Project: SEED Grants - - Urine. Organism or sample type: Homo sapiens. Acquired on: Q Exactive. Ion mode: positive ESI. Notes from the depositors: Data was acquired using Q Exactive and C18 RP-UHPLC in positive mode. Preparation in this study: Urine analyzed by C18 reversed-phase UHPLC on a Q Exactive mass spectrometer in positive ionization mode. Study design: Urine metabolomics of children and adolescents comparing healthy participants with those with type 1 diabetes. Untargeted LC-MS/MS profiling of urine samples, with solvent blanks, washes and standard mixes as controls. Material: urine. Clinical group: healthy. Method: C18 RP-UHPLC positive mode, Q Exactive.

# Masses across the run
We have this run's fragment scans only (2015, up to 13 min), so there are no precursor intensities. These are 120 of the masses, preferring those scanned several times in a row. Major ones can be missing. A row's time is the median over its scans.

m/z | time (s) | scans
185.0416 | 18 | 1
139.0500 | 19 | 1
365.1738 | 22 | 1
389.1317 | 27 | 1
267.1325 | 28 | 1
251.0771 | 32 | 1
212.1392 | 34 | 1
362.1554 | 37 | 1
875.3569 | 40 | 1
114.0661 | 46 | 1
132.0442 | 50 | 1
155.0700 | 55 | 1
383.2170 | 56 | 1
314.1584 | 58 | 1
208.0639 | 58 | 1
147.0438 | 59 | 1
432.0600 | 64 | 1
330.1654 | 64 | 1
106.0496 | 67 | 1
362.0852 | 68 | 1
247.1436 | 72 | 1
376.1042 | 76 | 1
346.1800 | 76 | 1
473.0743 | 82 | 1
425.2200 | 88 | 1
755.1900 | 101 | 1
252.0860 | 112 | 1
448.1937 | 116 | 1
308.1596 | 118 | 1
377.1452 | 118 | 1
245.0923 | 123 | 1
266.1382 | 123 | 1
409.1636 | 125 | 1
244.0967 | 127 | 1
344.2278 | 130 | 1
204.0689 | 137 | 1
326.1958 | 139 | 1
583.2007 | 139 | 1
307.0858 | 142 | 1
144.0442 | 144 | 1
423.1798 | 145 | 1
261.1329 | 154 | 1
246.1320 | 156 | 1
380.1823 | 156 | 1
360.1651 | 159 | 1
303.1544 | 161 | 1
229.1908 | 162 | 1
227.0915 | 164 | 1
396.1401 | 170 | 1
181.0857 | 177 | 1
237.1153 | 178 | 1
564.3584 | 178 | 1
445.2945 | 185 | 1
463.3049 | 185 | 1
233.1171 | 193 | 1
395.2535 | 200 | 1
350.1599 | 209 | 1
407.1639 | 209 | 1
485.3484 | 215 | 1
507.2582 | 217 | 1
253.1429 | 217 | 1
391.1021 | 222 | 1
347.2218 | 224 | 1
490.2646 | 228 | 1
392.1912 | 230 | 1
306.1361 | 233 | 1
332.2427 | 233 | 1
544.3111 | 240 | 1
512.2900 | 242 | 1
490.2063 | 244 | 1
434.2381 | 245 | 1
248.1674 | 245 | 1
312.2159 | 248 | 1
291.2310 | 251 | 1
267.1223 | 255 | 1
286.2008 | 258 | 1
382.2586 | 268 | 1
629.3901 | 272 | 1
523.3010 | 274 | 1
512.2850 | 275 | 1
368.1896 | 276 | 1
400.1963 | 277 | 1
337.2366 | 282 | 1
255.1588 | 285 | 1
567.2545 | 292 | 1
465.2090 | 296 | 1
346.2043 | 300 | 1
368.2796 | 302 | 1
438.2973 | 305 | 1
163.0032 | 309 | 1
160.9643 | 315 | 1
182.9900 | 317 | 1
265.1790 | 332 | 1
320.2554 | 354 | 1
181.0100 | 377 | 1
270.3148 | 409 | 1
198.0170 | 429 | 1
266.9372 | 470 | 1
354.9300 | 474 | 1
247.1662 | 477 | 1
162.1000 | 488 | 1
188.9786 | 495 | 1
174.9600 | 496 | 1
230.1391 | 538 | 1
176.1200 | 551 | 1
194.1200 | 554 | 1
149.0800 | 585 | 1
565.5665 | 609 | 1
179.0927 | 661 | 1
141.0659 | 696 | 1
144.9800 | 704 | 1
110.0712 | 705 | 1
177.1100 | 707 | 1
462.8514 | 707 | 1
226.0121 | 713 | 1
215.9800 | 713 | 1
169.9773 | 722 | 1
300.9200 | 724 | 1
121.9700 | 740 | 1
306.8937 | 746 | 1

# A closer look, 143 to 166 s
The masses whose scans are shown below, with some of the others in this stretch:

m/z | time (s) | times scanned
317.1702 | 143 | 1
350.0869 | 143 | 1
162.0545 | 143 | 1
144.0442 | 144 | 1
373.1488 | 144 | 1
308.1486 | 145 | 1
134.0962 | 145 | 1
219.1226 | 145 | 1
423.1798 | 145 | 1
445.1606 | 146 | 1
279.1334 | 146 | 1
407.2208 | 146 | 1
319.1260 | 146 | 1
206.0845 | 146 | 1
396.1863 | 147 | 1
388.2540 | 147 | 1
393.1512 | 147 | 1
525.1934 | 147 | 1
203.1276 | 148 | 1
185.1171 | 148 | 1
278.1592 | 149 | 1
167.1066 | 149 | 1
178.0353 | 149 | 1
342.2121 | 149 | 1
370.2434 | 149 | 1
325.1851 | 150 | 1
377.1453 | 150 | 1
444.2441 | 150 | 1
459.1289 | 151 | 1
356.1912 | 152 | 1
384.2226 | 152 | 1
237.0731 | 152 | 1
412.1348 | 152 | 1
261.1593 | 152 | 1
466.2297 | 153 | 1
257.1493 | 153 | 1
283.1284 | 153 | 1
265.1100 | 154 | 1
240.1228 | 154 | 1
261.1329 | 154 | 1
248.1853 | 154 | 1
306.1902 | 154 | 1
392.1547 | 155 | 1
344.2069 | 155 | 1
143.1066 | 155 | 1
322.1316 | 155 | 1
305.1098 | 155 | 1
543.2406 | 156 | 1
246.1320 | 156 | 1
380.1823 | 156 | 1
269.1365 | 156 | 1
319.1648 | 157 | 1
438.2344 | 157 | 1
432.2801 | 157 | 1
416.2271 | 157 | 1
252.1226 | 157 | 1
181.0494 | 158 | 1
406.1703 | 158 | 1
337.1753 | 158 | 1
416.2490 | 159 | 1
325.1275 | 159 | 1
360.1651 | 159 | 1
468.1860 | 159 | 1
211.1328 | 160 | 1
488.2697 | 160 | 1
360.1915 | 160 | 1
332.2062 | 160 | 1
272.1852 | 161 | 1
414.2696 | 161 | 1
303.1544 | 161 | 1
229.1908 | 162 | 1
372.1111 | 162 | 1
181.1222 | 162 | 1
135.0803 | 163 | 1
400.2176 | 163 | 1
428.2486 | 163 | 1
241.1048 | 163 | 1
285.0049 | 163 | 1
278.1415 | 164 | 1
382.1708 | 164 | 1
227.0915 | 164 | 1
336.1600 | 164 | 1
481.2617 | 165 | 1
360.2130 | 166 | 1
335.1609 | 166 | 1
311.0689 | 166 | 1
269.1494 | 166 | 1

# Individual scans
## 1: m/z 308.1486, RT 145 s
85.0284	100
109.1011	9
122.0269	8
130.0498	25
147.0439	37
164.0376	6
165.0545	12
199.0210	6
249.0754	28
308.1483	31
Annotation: Likely formula C16H21NO5 ([M+H]+, ion C16H22NO5+).
Peaks:
- m/z 308.1483 C16H22NO5+ (precursor)
- m/z 249.0754 C13H13O5+ (loss of C3H9N)
- m/z 165.0545 C9H9O3+
- m/z 147.0439 C9H7O2+
- m/z 130.0498 C5H8NO3+
- m/z 109.1011 C8H13+
- m/z 85.0284 C4H5O2+

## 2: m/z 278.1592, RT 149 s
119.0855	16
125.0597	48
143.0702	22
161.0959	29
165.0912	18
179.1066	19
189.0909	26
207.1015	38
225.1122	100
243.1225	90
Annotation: Likely formula C12H20O6 ([M+NH4]+, ion C12H24NO6+).
Peaks:
- m/z 243.1225 C12H19O5+ (loss of H2O + NH3)
- m/z 225.1122 C12H17O4+ (loss of 2 H2O + NH3)
- m/z 207.1015 C12H15O3+
- m/z 189.0909 C12H13O2+
- m/z 179.1066 C11H15O2+
- m/z 165.0912 C10H13O2+
- m/z 161.0959 C11H13O+
- m/z 143.0702 C7H11O3+
- m/z 125.0597 C7H9O2+
- m/z 119.0855 C9H11+

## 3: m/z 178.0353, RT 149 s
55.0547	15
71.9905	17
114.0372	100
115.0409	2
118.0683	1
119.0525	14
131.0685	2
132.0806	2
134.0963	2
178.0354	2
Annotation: sulforaphane, C6H11NOS2, [M+H]+, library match (level 2). SMILES CS(=O)CCCCN=C=S. Compound class: Sulfoxides.
Peaks:
- m/z 178.0354 C6H12NOS2+ (precursor)
- m/z 119.0525 C5H11OS+ (piece *CCCCS(C)=O)
- m/z 118.0683 C5H12NS+ (loss of COS)
- m/z 114.0372 C5H8NS+ (piece *CCCCN=C=S)
- m/z 71.9905 C2H2NS+
- m/z 55.0547 C4H7+

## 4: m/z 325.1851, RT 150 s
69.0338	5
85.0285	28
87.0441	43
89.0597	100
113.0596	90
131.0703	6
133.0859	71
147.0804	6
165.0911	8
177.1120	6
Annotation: Likely formula C14H28O8 ([M+H]+, ion C14H29O8+).
Chance of each structure for C14H28O8 [M+H]+:
- 27% formylmethyl hexaethylene glycol, O=CCOCCOCCOCCOCCOCCOCCO
- 73% not listed
Peaks:
- m/z 177.1120 C8H17O4+
- m/z 165.0911 C10H13O2+
- m/z 147.0804 C10H11O+
- m/z 133.0859 C6H13O3+
- m/z 131.0703 C6H11O3+
- m/z 113.0596 C6H9O2+
- m/z 89.0597 C4H9O2+
- m/z 87.0441 C4H7O2+
- m/z 85.0285 C4H5O2+
- m/z 69.0338 C4H5O+

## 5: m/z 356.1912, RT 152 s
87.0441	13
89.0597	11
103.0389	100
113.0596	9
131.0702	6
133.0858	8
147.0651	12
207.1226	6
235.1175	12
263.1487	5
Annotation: Likely formula C14H26O9 ([M+NH4]+, ion C14H30NO9+). Likely class: Carboxylic acids and derivatives.
Peaks:
- m/z 263.1487 C12H23O6+ (loss of C2H7NO3)
- m/z 235.1175 C10H19O6+
- m/z 207.1226 C9H19O5+
- m/z 147.0651 C6H11O4+
- m/z 133.0858 C6H13O3+
- m/z 131.0702 C6H11O3+
- m/z 113.0596 C6H9O2+
- m/z 103.0389 C4H7O3+
- m/z 89.0597 C4H9O2+
- m/z 87.0441 C4H7O2+

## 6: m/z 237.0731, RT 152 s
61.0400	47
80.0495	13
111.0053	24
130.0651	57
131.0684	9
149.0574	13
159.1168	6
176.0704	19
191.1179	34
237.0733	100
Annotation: Tentative composition C10H14NaO5+.

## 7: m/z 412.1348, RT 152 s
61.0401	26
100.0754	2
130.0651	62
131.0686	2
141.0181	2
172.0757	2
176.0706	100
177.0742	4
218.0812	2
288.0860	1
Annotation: Formula candidates: C17H22N3O9+ 0.88. The first would be C17H21N3O9 as [M+H]+. Assuming C17H22N3O9+: fragment formulas: 176.0706 C10H10NO2+, 130.0651 C9H8N+.

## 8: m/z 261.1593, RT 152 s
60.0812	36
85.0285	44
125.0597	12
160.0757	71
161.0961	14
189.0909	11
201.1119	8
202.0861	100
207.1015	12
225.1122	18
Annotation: Likely COC(=O)C(Cc1c[nH]c2ccccc12)[N+](C)(C)C (C15H21N2O2, [M]+).
Chance of each structure for C15H21N2O2 [M]+:
- 72% COC(=O)C(Cc1c[nH]c2ccccc12)[N+](C)(C)C
- 28% not listed
Peaks:
- m/z 202.0861 C12H12NO2+ (piece *C(Cc1c[nH]c2ccccc12)C(=O)OC)
- m/z 189.0909 C12H13O2+ (loss of C3H8N2)
- m/z 161.0961 C11H13O+
- m/z 160.0757 C10H10NO+
- m/z 125.0597 C7H9O2+
- m/z 85.0285 C4H5O2+
- m/z 60.0812 C3H10N+ protonated trimethylamine

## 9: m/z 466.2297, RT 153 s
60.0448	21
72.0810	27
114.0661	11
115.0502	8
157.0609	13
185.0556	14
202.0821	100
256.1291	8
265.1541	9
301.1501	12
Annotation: Likely formula C21H31N5O7 ([M+H]+, ion C21H32N5O7+). Likely class: Polypeptides.
Chance of each structure for C21H31N5O7 [M+H]+:
- 22% CC(C)C(NC(=O)C(CC(N)=O)NC(=O)C(N)CO)C(=O)NC(Cc1ccccc1)C(=O)O (in silico)
- 78% not listed
Peaks:
- m/z 301.1501 C12H21N4O5+
- m/z 265.1541 C14H21N2O3+
- m/z 256.1291 C11H18N3O4+
- m/z 202.0821 C7H12N3O4+
- m/z 185.0556 C7H9N2O4+
- m/z 157.0609 C6H9N2O3+
- m/z 115.0502 C4H7N2O2+
- m/z 114.0661 C4H8N3O+
- m/z 72.0810 C4H10N+
- m/z 60.0448 C2H6NO+

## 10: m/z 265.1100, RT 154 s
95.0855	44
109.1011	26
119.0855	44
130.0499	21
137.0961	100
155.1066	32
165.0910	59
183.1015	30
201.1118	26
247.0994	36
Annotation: Formula candidates: C11H21O5S+ 0.78; C14H18ClN2O+ 0.22. The first would be C11H20O5S as [M+H]+. Assuming C11H21O5S+: fragment formulas: 247.0994 C11H19O4S+, 201.1118 C10H17O4+, 183.1015 C10H15O3+, 165.0910 C10H13O2+, 155.1066 C9H15O2+, 137.0961 C9H13O+, 119.0855 C9H11+, 109.1011 C8H13+, 95.0855 C7H11+. Neutral losses: H2O to 247.0994.

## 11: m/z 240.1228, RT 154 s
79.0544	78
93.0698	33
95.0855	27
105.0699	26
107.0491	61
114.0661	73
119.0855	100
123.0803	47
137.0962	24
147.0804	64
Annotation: A weak lead: FA 10:3;O amide of glycine, C12H17NO4, [M+H]+.
Peaks:
- m/z 147.0804 C10H11O+ (loss of C2H7NO3)
- m/z 137.0962 C9H13O+
- m/z 123.0803 C8H11O+
- m/z 119.0855 C9H11+
- m/z 107.0491 C7H7O+
- m/z 105.0699 C8H9+
- m/z 95.0855 C7H11+
- m/z 93.0698 C7H9+
- m/z 79.0544 C6H7+

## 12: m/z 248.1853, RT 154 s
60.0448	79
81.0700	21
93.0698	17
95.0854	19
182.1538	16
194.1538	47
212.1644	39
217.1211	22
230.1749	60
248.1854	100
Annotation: A weak lead: SPB 12:1;O4, C12H25NO4, [M+H]+.
Peaks:
- m/z 248.1854 C12H26NO4+ (precursor)
- m/z 230.1749 C12H24NO3+ (loss of H2O)
- m/z 212.1644 C12H22NO2+ (loss of 2 H2O)
- m/z 194.1538 C12H20NO+ (loss of 3 H2O)
- m/z 182.1538 C11H20NO+
- m/z 95.0854 C7H11+
- m/z 93.0698 C7H9+
- m/z 81.0700 C6H9+
- m/z 60.0448 C2H6NO+

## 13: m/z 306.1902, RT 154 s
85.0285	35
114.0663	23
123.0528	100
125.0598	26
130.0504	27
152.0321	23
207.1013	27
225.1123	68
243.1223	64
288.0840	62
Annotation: Tentative composition C14H28NO6+. Another ion of the same compound would help confirm this.
Peaks:
- m/z 243.1223 C12H19O5+
- m/z 225.1123 C12H17O4+
- m/z 207.1013 C12H15O3+
- m/z 130.0504 C5H8NO3+
- m/z 85.0285 C4H5O2+

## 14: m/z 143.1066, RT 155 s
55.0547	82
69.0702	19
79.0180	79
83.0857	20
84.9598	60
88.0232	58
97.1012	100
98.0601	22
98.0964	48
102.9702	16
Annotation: The ion is C8H15O2+. Possibly formed in the source.

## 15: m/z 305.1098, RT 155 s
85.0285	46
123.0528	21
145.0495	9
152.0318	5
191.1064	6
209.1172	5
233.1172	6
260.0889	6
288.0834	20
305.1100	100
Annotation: Likely formula C13H18N2O5 ([M+Na]+, ion C13H18N2NaO5+). Likely class: Carboxylic acids and derivatives.
Peaks:
- m/z 305.1100 C13H18N2NaO5+ (precursor)
- m/z 288.0834 C13H15NNaO5+ (loss of NH3)
- m/z 260.0889 C12H15NNaO4+ (loss of CH3NO)
- m/z 209.1172 C12H17O3+ (loss of CHN2NaO2)
- m/z 191.1064 C12H15O2+
- m/z 152.0318 C5H7NNaO3+
- m/z 145.0495 C6H9O4+
- m/z 123.0528 C4H8N2NaO+
- m/z 85.0285 C4H5O2+

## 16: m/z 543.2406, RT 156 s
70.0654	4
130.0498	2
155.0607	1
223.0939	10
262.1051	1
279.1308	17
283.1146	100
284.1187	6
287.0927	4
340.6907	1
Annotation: The ion is C24H40NaO12+.
Peaks:
- m/z 283.1146 C12H20NaO6+
- m/z 223.0939 C10H16NaO4+

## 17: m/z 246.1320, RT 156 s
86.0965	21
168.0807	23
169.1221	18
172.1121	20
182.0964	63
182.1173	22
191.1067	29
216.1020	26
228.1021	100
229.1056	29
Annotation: Tentative composition C11H20NO5+. A better scan would help confirm this. Much of the strong signal is not assigned to this ion.

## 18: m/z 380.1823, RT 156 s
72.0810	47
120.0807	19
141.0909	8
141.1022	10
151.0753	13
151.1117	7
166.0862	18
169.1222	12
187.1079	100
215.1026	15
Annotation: Tentatively Asp-Val-Phe, CC(C)C(NC(=O)C(N)CC(=O)O)C(=O)NC(Cc1ccccc1)C(=O)O or a related isomer (C18H25N3O6, [M+H]+).
Chance of each structure for C18H25N3O6 [M+H]+:
- 29% Asp-Val-Phe, CC(C)C(NC(=O)C(N)CC(=O)O)C(=O)NC(Cc1ccccc1)C(=O)O
- 71% not listed
Peaks:
- m/z 215.1026 C9H15N2O4+
- m/z 187.1079 C8H15N2O3+
- m/z 169.1222 C10H17O2+
- m/z 166.0862 C9H12NO2+
- m/z 151.1117 C10H15O+
- m/z 151.0753 C9H11O2+
- m/z 141.1022 C7H13N2O+
- m/z 141.0909 C8H13O2+
- m/z 120.0807 C8H10N+
- m/z 72.0810 C4H10N+

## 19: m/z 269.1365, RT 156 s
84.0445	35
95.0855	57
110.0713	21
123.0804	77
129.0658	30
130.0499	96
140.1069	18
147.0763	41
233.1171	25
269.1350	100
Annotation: By mass alone: 147.0763 C5H11N2O3+, 140.1069 C8H14NO+, 123.0804 C8H11O+, 110.0713 C5H8N3+, 95.0855 C7H11+, 84.0445 C4H6NO+. Often a marker: 110.0713 (histidine immonium), 84.0445 (glutamate or glutamine fragment); isomers are possible.

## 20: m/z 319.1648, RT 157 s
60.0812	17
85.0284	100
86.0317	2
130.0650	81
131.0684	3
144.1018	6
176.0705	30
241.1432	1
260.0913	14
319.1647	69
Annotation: Likely C[N+](C)(C)CC(CC(=O)[O-])OC(=O)Cc1c[nH]c2ccccc12 (C17H22N2O4, [M+H]+).
Chance of each structure for C17H22N2O4 [M+H]+:
- 72% C[N+](C)(C)CC(CC(=O)[O-])OC(=O)Cc1c[nH]c2ccccc12
- 28% not listed
Peaks:
- m/z 319.1647 C17H23N2O4+ (precursor)
- m/z 260.0913 C14H14NO4+ (loss of C3H9N)
- m/z 176.0705 C10H10NO2+ (piece *OC(=O)Cc1c[nH]c2ccccc12)
- m/z 144.1018 C7H14NO2+ (piece *C(CC(=O)[O-])C[N+](C)(C)C)
- m/z 130.0650 C9H8N+ indolylmethyl (quinolinium)
- m/z 85.0284 C4H5O2+ acylcarnitine marker
- m/z 60.0812 C3H10N+ protonated trimethylamine

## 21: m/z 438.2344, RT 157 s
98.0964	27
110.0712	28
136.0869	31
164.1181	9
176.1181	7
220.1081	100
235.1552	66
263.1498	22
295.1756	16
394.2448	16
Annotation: Formula candidates: C20H32N5O6+ 0.21. Neutral losses: CO2 to 394.2448, C8H13NO5 to 235.1552. By mass alone: 164.1181 C9H14N3+, 136.0869 C7H10N3+, 110.0712 C5H8N3+, 98.0964 C6H12N+. Often a marker: 110.0712 (histidine immonium); isomers are possible.

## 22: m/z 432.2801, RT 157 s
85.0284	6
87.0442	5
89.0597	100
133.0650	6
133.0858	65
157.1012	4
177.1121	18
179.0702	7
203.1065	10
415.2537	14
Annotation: Likely Nonaethylene glycol, OCCOCCOCCOCCOCCOCCOCCOCCOCCO (C18H38O10, [M+NH4]+). Likely class: Organooxygen compounds.
Chance of each structure for C18H38O10 [M+NH4]+:
- 86% Nonaethylene glycol, OCCOCCOCCOCCOCCOCCOCCOCCOCCO
- 14% not listed
Peaks:
- m/z 415.2537 C18H39O10+ (loss of NH3)
- m/z 203.1065 C13H15O2+
- m/z 179.0702 C10H11O3+
- m/z 177.1121 C8H17O4+ (piece *CCOCCOCCOCCO)
- m/z 133.0858 C6H13O3+ (piece *CCOCCOCCO)
- m/z 133.0650 C9H9O+
- m/z 89.0597 C4H9O2+ (piece *CCOCCO)
- m/z 87.0442 C4H7O2+
- m/z 85.0284 C4H5O2+

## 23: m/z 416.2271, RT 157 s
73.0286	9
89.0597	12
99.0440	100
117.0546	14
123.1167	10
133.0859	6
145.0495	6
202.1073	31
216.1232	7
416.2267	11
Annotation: Tentative composition C20H34NO8+.
Peaks:
- m/z 416.2267 C20H34NO8+ (precursor)
- m/z 216.1232 C10H18NO4+
- m/z 202.1073 C9H16NO4+
- m/z 145.0495 C6H9O4+
- m/z 133.0859 C6H13O3+
- m/z 123.1167 C9H15+
- m/z 117.0546 C5H9O3+
- m/z 99.0440 C5H7O2+
- m/z 89.0597 C4H9O2+
- m/z 73.0286 C3H5O2+

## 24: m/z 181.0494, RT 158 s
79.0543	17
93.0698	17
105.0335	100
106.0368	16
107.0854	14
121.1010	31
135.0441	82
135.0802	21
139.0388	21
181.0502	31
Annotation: Likely formula C9H8O4 ([M+H]+, ion C9H9O4+).
Peaks:
- m/z 181.0502 C9H9O4+ (precursor)
- m/z 139.0388 C7H7O3+ (loss of C2H2O)
- m/z 135.0441 C8H7O2+ (loss of CH2O2)
- m/z 105.0335 C7H5O+ (loss of C2H4O3)
- m/z 93.0698 C7H9+ (loss of C2O4)
- m/z 79.0543 C6H7+

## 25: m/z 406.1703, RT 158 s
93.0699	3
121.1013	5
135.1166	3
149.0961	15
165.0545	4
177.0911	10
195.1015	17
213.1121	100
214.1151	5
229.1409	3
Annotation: Likely formula C17H24O10 ([M+NH4]+, ion C17H28NO10+).
Peaks:
- m/z 213.1121 C11H17O4+
- m/z 195.1015 C11H15O3+
- m/z 177.0911 C11H13O2+
- m/z 149.0961 C10H13O+
- m/z 121.1013 C9H13+

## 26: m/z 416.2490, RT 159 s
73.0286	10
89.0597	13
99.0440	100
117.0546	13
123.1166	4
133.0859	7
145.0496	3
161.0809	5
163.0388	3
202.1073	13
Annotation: Likely formula C17H34O10 ([M+NH4]+, ion C17H38NO10+).
Chance of each structure for C17H34O10 [M+NH4]+:
- 26% O=C(O)CCOCCOCCOCCOCCOCCOCCOCCO
- 5% O=C(CCOCCOCCOCCOCCOCCOCCO)OCCO (in silico)
- 3% O=C(CCOCCOCCOCCOCCO)OCCOCCOCCO (in silico)
- 66% not listed
Peaks:
- m/z 202.1073 C9H16NO4+
- m/z 161.0809 C7H13O4+
- m/z 133.0859 C6H13O3+
- m/z 123.1166 C9H15+
- m/z 117.0546 C5H9O3+
- m/z 99.0440 C5H7O2+
- m/z 89.0597 C4H9O2+
- m/z 73.0286 C3H5O2+

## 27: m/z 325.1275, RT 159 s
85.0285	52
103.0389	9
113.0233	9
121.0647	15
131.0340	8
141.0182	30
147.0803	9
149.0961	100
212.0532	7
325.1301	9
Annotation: The ion is C16H21O7+. Likely class: Organooxygen compounds.
Peaks:
- m/z 325.1301 C16H21O7+ (precursor)
- m/z 149.0961 C10H13O+
- m/z 147.0803 C10H11O+
- m/z 141.0182 C6H5O4+
- m/z 131.0340 C5H7O4+
- m/z 121.0647 C8H9O+
- m/z 113.0233 C5H5O3+
- m/z 103.0389 C4H7O3+
- m/z 85.0285 C4H5O2+

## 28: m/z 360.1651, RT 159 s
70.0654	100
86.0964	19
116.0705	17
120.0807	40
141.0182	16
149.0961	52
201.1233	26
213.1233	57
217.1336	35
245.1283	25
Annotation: Tentative composition C16H26NO8+.
Peaks:
- m/z 149.0961 C10H13O+
- m/z 141.0182 C6H5O4+

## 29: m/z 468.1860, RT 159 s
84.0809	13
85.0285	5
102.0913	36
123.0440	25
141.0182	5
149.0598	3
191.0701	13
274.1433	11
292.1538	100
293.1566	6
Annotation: Tentative composition C22H30NO10+.
Peaks:
- m/z 292.1538 C16H22NO4+
- m/z 274.1433 C16H20NO3+
- m/z 191.0701 C11H11O3+
- m/z 141.0182 C6H5O4+
- m/z 123.0440 C7H7O2+
- m/z 102.0913 C5H12NO+
- m/z 85.0285 C4H5O2+
- m/z 84.0809 C5H10N+

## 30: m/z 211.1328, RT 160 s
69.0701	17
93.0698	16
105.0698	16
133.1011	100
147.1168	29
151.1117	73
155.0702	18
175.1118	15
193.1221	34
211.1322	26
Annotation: C12H18O3, seen as [M+H]+. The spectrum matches Jasmonic acid, CCC=CCC1C(=O)CCC1CC(=O)O (MSI level 2). (Lipids and lipid-like molecules > Fatty Acyls).
Peaks:
- m/z 211.1322 C12H19O3+ (precursor)
- m/z 193.1221 C12H17O2+ (loss of H2O)
- m/z 175.1118 C12H15O+ (loss of 2 H2O)
- m/z 155.0702 C8H11O3+ (piece *CC1C(=O)CCC1CC(=O)O)
- m/z 151.1117 C10H15O+ (piece *C1CCC(=O)C1CC=CCC)
- m/z 147.1168 C11H15+ (loss of CH2O2 + H2O)
- m/z 133.1011 C10H13+ (loss of C2H6O3)
- m/z 105.0698 C8H9+
- m/z 93.0698 C7H9+
- m/z 69.0701 C5H9+ (piece *CC=CCC)

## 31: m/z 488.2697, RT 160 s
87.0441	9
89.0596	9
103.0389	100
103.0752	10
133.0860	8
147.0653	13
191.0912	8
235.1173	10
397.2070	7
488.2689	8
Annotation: Likely formula C20H38O12 ([M+NH4]+, ion C20H42NO12+). Likely class: Carboxylic acids and derivatives.
Chance of each structure for C20H38O12 [M+NH4]+:
- 15% CCOC(=O)COCCOCCOCCOCCOCCOCCOCCOCC(=O)O (in silico)
- 13% COC(=O)CCOCCOCCOCCOCCOCCOCCOCCOCC(=O)O
- 4% COC(=O)COCCOCCOCCOCCOCCOCCOCCOCC(=O)OC
- 3% CC(=O)OCCOCCOCCOCCOCCOCCOCCOCCOCC(=O)O
- 65% not listed
Peaks:
- m/z 488.2689 C20H42NO12+ (precursor)
- m/z 397.2070 C17H33O10+ (loss of C3H9NO2)
- m/z 235.1173 C10H19O6+
- m/z 191.0912 C8H15O5+
- m/z 147.0653 C6H11O4+
- m/z 133.0860 C6H13O3+
- m/z 103.0752 C5H11O2+
- m/z 103.0389 C4H7O3+
- m/z 89.0596 C4H9O2+
- m/z 87.0441 C4H7O2+

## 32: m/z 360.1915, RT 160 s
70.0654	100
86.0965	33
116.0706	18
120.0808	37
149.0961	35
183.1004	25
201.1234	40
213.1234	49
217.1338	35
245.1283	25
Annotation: [M+H]+ of C19H25N3O4; probably Phe-Pro-Pro, NC(Cc1ccccc1)C(=O)N1CCCC1C(=O)N1CCCC1C(=O)O or a near isomer. Likely class: Polypeptides.
Peaks:
- m/z 245.1283 C14H17N2O2+
- m/z 217.1338 C13H17N2O+
- m/z 213.1234 C10H17N2O3+
- m/z 201.1234 C9H17N2O3+
- m/z 183.1004 C8H13N3O2+•
- m/z 149.0961 C10H13O+
- m/z 120.0808 C8H10N+
- m/z 116.0706 C5H10NO2+
- m/z 86.0965 C5H12N+
- m/z 70.0654 C4H8N+

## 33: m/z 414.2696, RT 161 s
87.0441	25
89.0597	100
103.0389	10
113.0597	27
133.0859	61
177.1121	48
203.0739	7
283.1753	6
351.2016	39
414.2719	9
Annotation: The ion is C18H40NO9+. Another ion of the same compound would help confirm this.
Peaks:
- m/z 414.2719 C18H40NO9+ (precursor)
- m/z 351.2016 C16H31O8+
- m/z 283.1753 C12H27O7+
- m/z 177.1121 C8H17O4+
- m/z 133.0859 C6H13O3+
- m/z 113.0597 C6H9O2+
- m/z 103.0389 C4H7O3+
- m/z 89.0597 C4H9O2+
- m/z 87.0441 C4H7O2+

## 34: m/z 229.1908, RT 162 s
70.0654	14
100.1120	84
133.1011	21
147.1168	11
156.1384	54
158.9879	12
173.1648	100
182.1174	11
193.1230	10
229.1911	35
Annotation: Likely formula C12H24N2O2 ([M+H]+, ion C12H25N2O2+). Likely class: Carboxylic acids and derivatives.
Chance of each structure for C12H24N2O2 [M+H]+:
- 53% N-[6-(propanoylamino)hexyl]propanamide, CCC(=O)NCCCCCCNC(=O)CC
- 47% not listed
Peaks:
- m/z 229.1911 C12H25N2O2+ (precursor)
- m/z 173.1648 C9H21N2O+ (loss of C3H4O)
- m/z 156.1384 C9H18NO+ (loss of C3H7NO)
- m/z 147.1168 C11H15+
- m/z 133.1011 C10H13+
- m/z 100.1120 C6H14N+
- m/z 70.0654 C4H8N+

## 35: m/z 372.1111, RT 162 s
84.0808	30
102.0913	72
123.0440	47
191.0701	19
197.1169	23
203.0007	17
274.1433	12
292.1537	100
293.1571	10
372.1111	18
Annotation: Likely formula C16H21NO7S ([M+H]+, ion C16H22NO7S+).
Chance of each structure for C16H21NO7S [M+H]+:
- 40% O=C(CCC=Cc1ccc(O)c(OS(=O)(=O)O)c1)N1CCC(O)CC1
- 60% not listed
Peaks:
- m/z 372.1111 C16H22NO7S+ (precursor)
- m/z 292.1537 C16H22NO4+ (loss of SO3)
- m/z 274.1433 C16H20NO3+ (loss of H2O4S)
- m/z 203.0007 C7H7O5S+
- m/z 197.1169 C11H17O3+
- m/z 191.0701 C11H11O3+
- m/z 123.0440 C7H7O2+
- m/z 102.0913 C5H12NO+
- m/z 84.0808 C5H10N+

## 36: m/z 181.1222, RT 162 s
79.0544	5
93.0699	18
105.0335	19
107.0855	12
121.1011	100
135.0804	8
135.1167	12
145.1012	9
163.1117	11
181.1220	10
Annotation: The ion is C11H17O2+.
Peaks:
- m/z 181.1220 C11H17O2+ (precursor)
- m/z 163.1117 C11H15O+ (loss of H2O)
- m/z 145.1012 C11H13+ (loss of 2 H2O)
- m/z 135.1167 C10H15+ (loss of CH2O2)
- m/z 135.0804 C9H11O+ (loss of C2H6O)
- m/z 121.1011 C9H13+ (loss of C2H4O2)
- m/z 107.0855 C8H11+ (loss of C3H6O2)
- m/z 93.0699 C7H9+ (loss of C4H8O2)
- m/z 79.0544 C6H7+

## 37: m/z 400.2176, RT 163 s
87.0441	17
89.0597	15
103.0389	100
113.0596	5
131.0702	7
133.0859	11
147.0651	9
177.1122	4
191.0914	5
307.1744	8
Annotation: Tentative composition C16H34NO10+.
Peaks:
- m/z 307.1744 C14H27O7+ (loss of C2H7NO3)
- m/z 191.0914 C8H15O5+
- m/z 177.1122 C8H17O4+
- m/z 147.0651 C6H11O4+
- m/z 133.0859 C6H13O3+
- m/z 131.0702 C6H11O3+
- m/z 113.0596 C6H9O2+
- m/z 103.0389 C4H7O3+
- m/z 89.0597 C4H9O2+
- m/z 87.0441 C4H7O2+

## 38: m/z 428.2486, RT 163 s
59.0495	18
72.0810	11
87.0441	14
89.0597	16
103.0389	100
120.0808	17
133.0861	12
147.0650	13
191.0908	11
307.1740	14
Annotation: Likely formula C18H34O10 ([M+NH4]+, ion C18H38NO10+).
Chance of each structure for C18H34O10 [M+NH4]+:
- 13% CCOC(=O)COCCOCCOCCOCCOCCOCC(=O)OCC
- 8% C=COCCOCCOCCOCCOCCOCCOCCOCC(=O)O
- 79% not listed
Peaks:
- m/z 307.1740 C14H27O7+
- m/z 191.0908 C8H15O5+
- m/z 147.0650 C6H11O4+
- m/z 133.0861 C6H13O3+
- m/z 103.0389 C4H7O3+
- m/z 89.0597 C4H9O2+
- m/z 87.0441 C4H7O2+
- m/z 59.0495 C3H7O+

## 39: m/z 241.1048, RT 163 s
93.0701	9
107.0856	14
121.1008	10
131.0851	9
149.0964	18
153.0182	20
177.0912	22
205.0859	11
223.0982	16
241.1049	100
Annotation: The ion is C10H18NaO5+. Likely class: Hydroxy acids and derivatives. Another ion of the same compound would help confirm this.
Peaks:
- m/z 241.1049 C10H18NaO5+ (precursor)
- m/z 149.0964 C10H13O+
- m/z 131.0851 C10H11+
- m/z 121.1008 C9H13+
- m/z 107.0856 C8H11+
- m/z 93.0701 C7H9+

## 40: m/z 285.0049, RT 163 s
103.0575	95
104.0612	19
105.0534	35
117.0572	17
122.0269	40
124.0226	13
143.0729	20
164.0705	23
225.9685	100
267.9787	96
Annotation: Neutral losses: NH3 to 267.9787.

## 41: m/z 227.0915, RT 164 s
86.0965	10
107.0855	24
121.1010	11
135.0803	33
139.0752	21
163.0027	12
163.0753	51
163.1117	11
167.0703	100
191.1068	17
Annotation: Ion C11H15O5+; neutral C11H14O5, RDBE 5; structure open.
Peaks:
- m/z 167.0703 C9H11O3+ (loss of C2H4O2)
- m/z 163.0753 C10H11O2+ (loss of CH2O2 + H2O)
- m/z 139.0752 C8H11O2+ (loss of C3H4O3)
- m/z 135.0803 C9H11O+ (loss of C2H4O4)
- m/z 121.1010 C9H13+
- m/z 107.0855 C8H11+

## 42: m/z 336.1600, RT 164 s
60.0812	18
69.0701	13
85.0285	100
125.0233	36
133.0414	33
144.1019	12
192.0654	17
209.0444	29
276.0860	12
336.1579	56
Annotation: By mass alone: 144.1019 C7H14NO2+, 125.0233 C6H5O3+, 85.0285 C4H5O2+, 69.0701 C5H9+, 60.0812 C3H10N+. Often a marker: 85.0285 (the acylcarnitine marker); isomers are possible.

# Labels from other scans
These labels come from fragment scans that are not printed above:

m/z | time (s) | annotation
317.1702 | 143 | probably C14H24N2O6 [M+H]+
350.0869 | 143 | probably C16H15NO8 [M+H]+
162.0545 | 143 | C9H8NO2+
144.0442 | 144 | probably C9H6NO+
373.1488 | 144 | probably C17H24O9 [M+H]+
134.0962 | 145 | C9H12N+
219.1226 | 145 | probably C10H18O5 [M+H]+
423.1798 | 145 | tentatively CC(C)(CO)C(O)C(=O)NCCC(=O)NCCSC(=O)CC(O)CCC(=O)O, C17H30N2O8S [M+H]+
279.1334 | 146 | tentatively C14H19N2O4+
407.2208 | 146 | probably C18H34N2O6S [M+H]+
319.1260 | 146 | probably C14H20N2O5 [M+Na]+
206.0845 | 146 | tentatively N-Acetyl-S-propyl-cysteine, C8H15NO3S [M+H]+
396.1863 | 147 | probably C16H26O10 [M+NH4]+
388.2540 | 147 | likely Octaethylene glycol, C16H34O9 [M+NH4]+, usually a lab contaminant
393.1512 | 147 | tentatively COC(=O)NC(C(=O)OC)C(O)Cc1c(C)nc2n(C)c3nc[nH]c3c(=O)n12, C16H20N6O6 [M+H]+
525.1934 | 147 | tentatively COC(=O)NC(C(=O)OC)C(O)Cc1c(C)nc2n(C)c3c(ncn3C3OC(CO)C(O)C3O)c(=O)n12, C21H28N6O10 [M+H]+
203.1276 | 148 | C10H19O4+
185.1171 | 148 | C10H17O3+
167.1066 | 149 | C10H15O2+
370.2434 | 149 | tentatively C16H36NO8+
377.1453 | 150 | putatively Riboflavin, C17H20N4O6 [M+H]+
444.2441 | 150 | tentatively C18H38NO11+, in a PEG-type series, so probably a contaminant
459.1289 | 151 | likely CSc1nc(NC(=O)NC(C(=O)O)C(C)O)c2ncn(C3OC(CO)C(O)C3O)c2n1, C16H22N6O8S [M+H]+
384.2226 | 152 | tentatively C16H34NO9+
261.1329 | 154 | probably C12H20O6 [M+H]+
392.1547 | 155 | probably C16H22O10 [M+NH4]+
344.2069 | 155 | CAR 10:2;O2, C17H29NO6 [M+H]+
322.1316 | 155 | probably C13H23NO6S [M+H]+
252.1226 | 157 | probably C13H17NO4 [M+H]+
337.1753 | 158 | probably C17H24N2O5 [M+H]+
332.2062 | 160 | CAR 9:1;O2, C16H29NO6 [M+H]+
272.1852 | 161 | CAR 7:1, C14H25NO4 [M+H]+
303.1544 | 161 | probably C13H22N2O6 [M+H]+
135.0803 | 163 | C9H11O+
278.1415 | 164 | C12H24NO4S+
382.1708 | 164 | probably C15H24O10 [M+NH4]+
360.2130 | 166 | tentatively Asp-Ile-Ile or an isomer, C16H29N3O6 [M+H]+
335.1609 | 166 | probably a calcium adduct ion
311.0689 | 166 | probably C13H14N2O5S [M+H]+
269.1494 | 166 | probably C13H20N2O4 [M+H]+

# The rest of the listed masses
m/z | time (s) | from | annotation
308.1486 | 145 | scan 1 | probably C16H21NO5 [M+H]+
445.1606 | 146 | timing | probably [M+Na]+ of the molecule that gives 423.1798 (C17H30N2O8S)
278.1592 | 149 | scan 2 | probably C12H20O6 [M+NH4]+
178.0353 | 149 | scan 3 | putatively sulforaphane, C6H11NOS2 [M+H]+
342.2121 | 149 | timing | probably [M+NH4]+ of the molecule that gives 325.1851 (C14H28O8)
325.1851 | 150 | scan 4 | probably C14H28O8 [M+H]+
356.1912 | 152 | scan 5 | probably C14H26O9 [M+NH4]+, in a PEG-type series, so probably a contaminant
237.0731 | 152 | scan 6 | tentatively C10H14NaO5+
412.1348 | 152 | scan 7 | unlabelled
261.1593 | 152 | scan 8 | likely COC(=O)C(Cc1c[nH]c2ccccc12)[N+](C)(C)C, C15H21N2O2 [M]+
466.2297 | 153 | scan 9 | probably C21H31N5O7 [M+H]+
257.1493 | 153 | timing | probably [M+NH4]+ of the molecule that gives 240.1228 (tentatively FA 10:3;O amide of glycine)
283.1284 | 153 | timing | probably [M+H]+ of the molecule that gives 305.1098 (C13H18N2O5)
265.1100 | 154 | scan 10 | unlabelled
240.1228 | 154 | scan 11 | tentatively FA 10:3;O amide of glycine, C12H17NO4 [M+H]+
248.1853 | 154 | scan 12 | tentatively SPB 12:1;O4, C12H25NO4 [M+H]+
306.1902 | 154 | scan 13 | tentatively C14H28NO6+
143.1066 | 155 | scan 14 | probably C8H15O2+
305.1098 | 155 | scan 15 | probably C13H18N2O5 [M+Na]+
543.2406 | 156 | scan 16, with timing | probably [2M+Na]+ of the molecule that gives 261.1329 (C12H20O6)
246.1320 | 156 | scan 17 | tentatively C11H20NO5+ (the spectrum may be mixed)
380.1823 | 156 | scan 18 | tentatively Asp-Val-Phe or an isomer, C18H25N3O6 [M+H]+
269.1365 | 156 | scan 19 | unlabelled
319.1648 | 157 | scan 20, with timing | likely C[N+](C)(C)CC(CC(=O)[O-])OC(=O)Cc1c[nH]c2ccccc12, C17H22N2O4 [M+H]+, though it may just be [M+H-H2O]+ of the molecule that gives 337.1753 (C17H24N2O5)
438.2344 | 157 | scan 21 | unlabelled
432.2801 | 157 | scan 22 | likely Nonaethylene glycol, C18H38O10 [M+NH4]+, usually a lab contaminant
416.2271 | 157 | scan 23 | tentatively C20H34NO8+
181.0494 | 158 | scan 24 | probably C9H8O4 [M+H]+
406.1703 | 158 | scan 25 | probably C17H24O10 [M+NH4]+
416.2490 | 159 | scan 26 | probably C17H34O10 [M+NH4]+
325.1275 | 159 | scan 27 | C16H21O7+
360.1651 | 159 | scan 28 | tentatively C16H26NO8+
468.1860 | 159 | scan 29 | tentatively C22H30NO10+
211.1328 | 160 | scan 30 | putatively Jasmonic acid, C12H18O3 [M+H]+
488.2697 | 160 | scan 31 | probably C20H38O12 [M+NH4]+, in a PEG-type series, so probably a contaminant
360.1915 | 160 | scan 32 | likely Phe-Pro-Pro or an isomer, C19H25N3O4 [M+H]+
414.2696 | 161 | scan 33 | probably C18H40NO9+
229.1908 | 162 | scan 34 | probably C12H24N2O2 [M+H]+
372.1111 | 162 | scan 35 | probably C16H21NO7S [M+H]+
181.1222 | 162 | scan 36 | C11H17O2+
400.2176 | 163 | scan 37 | tentatively C16H34NO10+, in a PEG-type series, so probably a contaminant
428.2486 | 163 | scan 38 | probably C18H34O10 [M+NH4]+
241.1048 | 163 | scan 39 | probably C10H18NaO5+
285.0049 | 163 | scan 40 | unlabelled
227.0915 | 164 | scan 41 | C11H15O5+
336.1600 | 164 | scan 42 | unlabelled
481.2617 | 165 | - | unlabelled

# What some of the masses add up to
- At 145 s, 2 masses probably come from one molecule, tentatively CC(C)(CO)C(O)C(=O)NCCC(=O)NCCSC(=O)CC(O)CCC(=O)O (C17H30N2O8S): 423.1798 [M+H]+ and 445.1606 [M+Na]+.
- At 150 s, 2 masses probably come from one molecule, C14H28O8: 325.1851 [M+H]+ and 342.2121 [M+NH4]+.
- At 154 s, 2 masses probably come from one molecule, tentatively FA 10:3;O amide of glycine (C12H17NO4): 240.1228 [M+H]+ and 257.1493 [M+NH4]+.
- At 154 s, 2 masses probably come from one molecule, C12H20O6: 261.1329 [M+H]+ and 543.2406 [2M+Na]+.
- At 155 s, 2 masses probably come from one molecule, C13H18N2O5: 305.1098 [M+Na]+ and 283.1284 [M+H]+.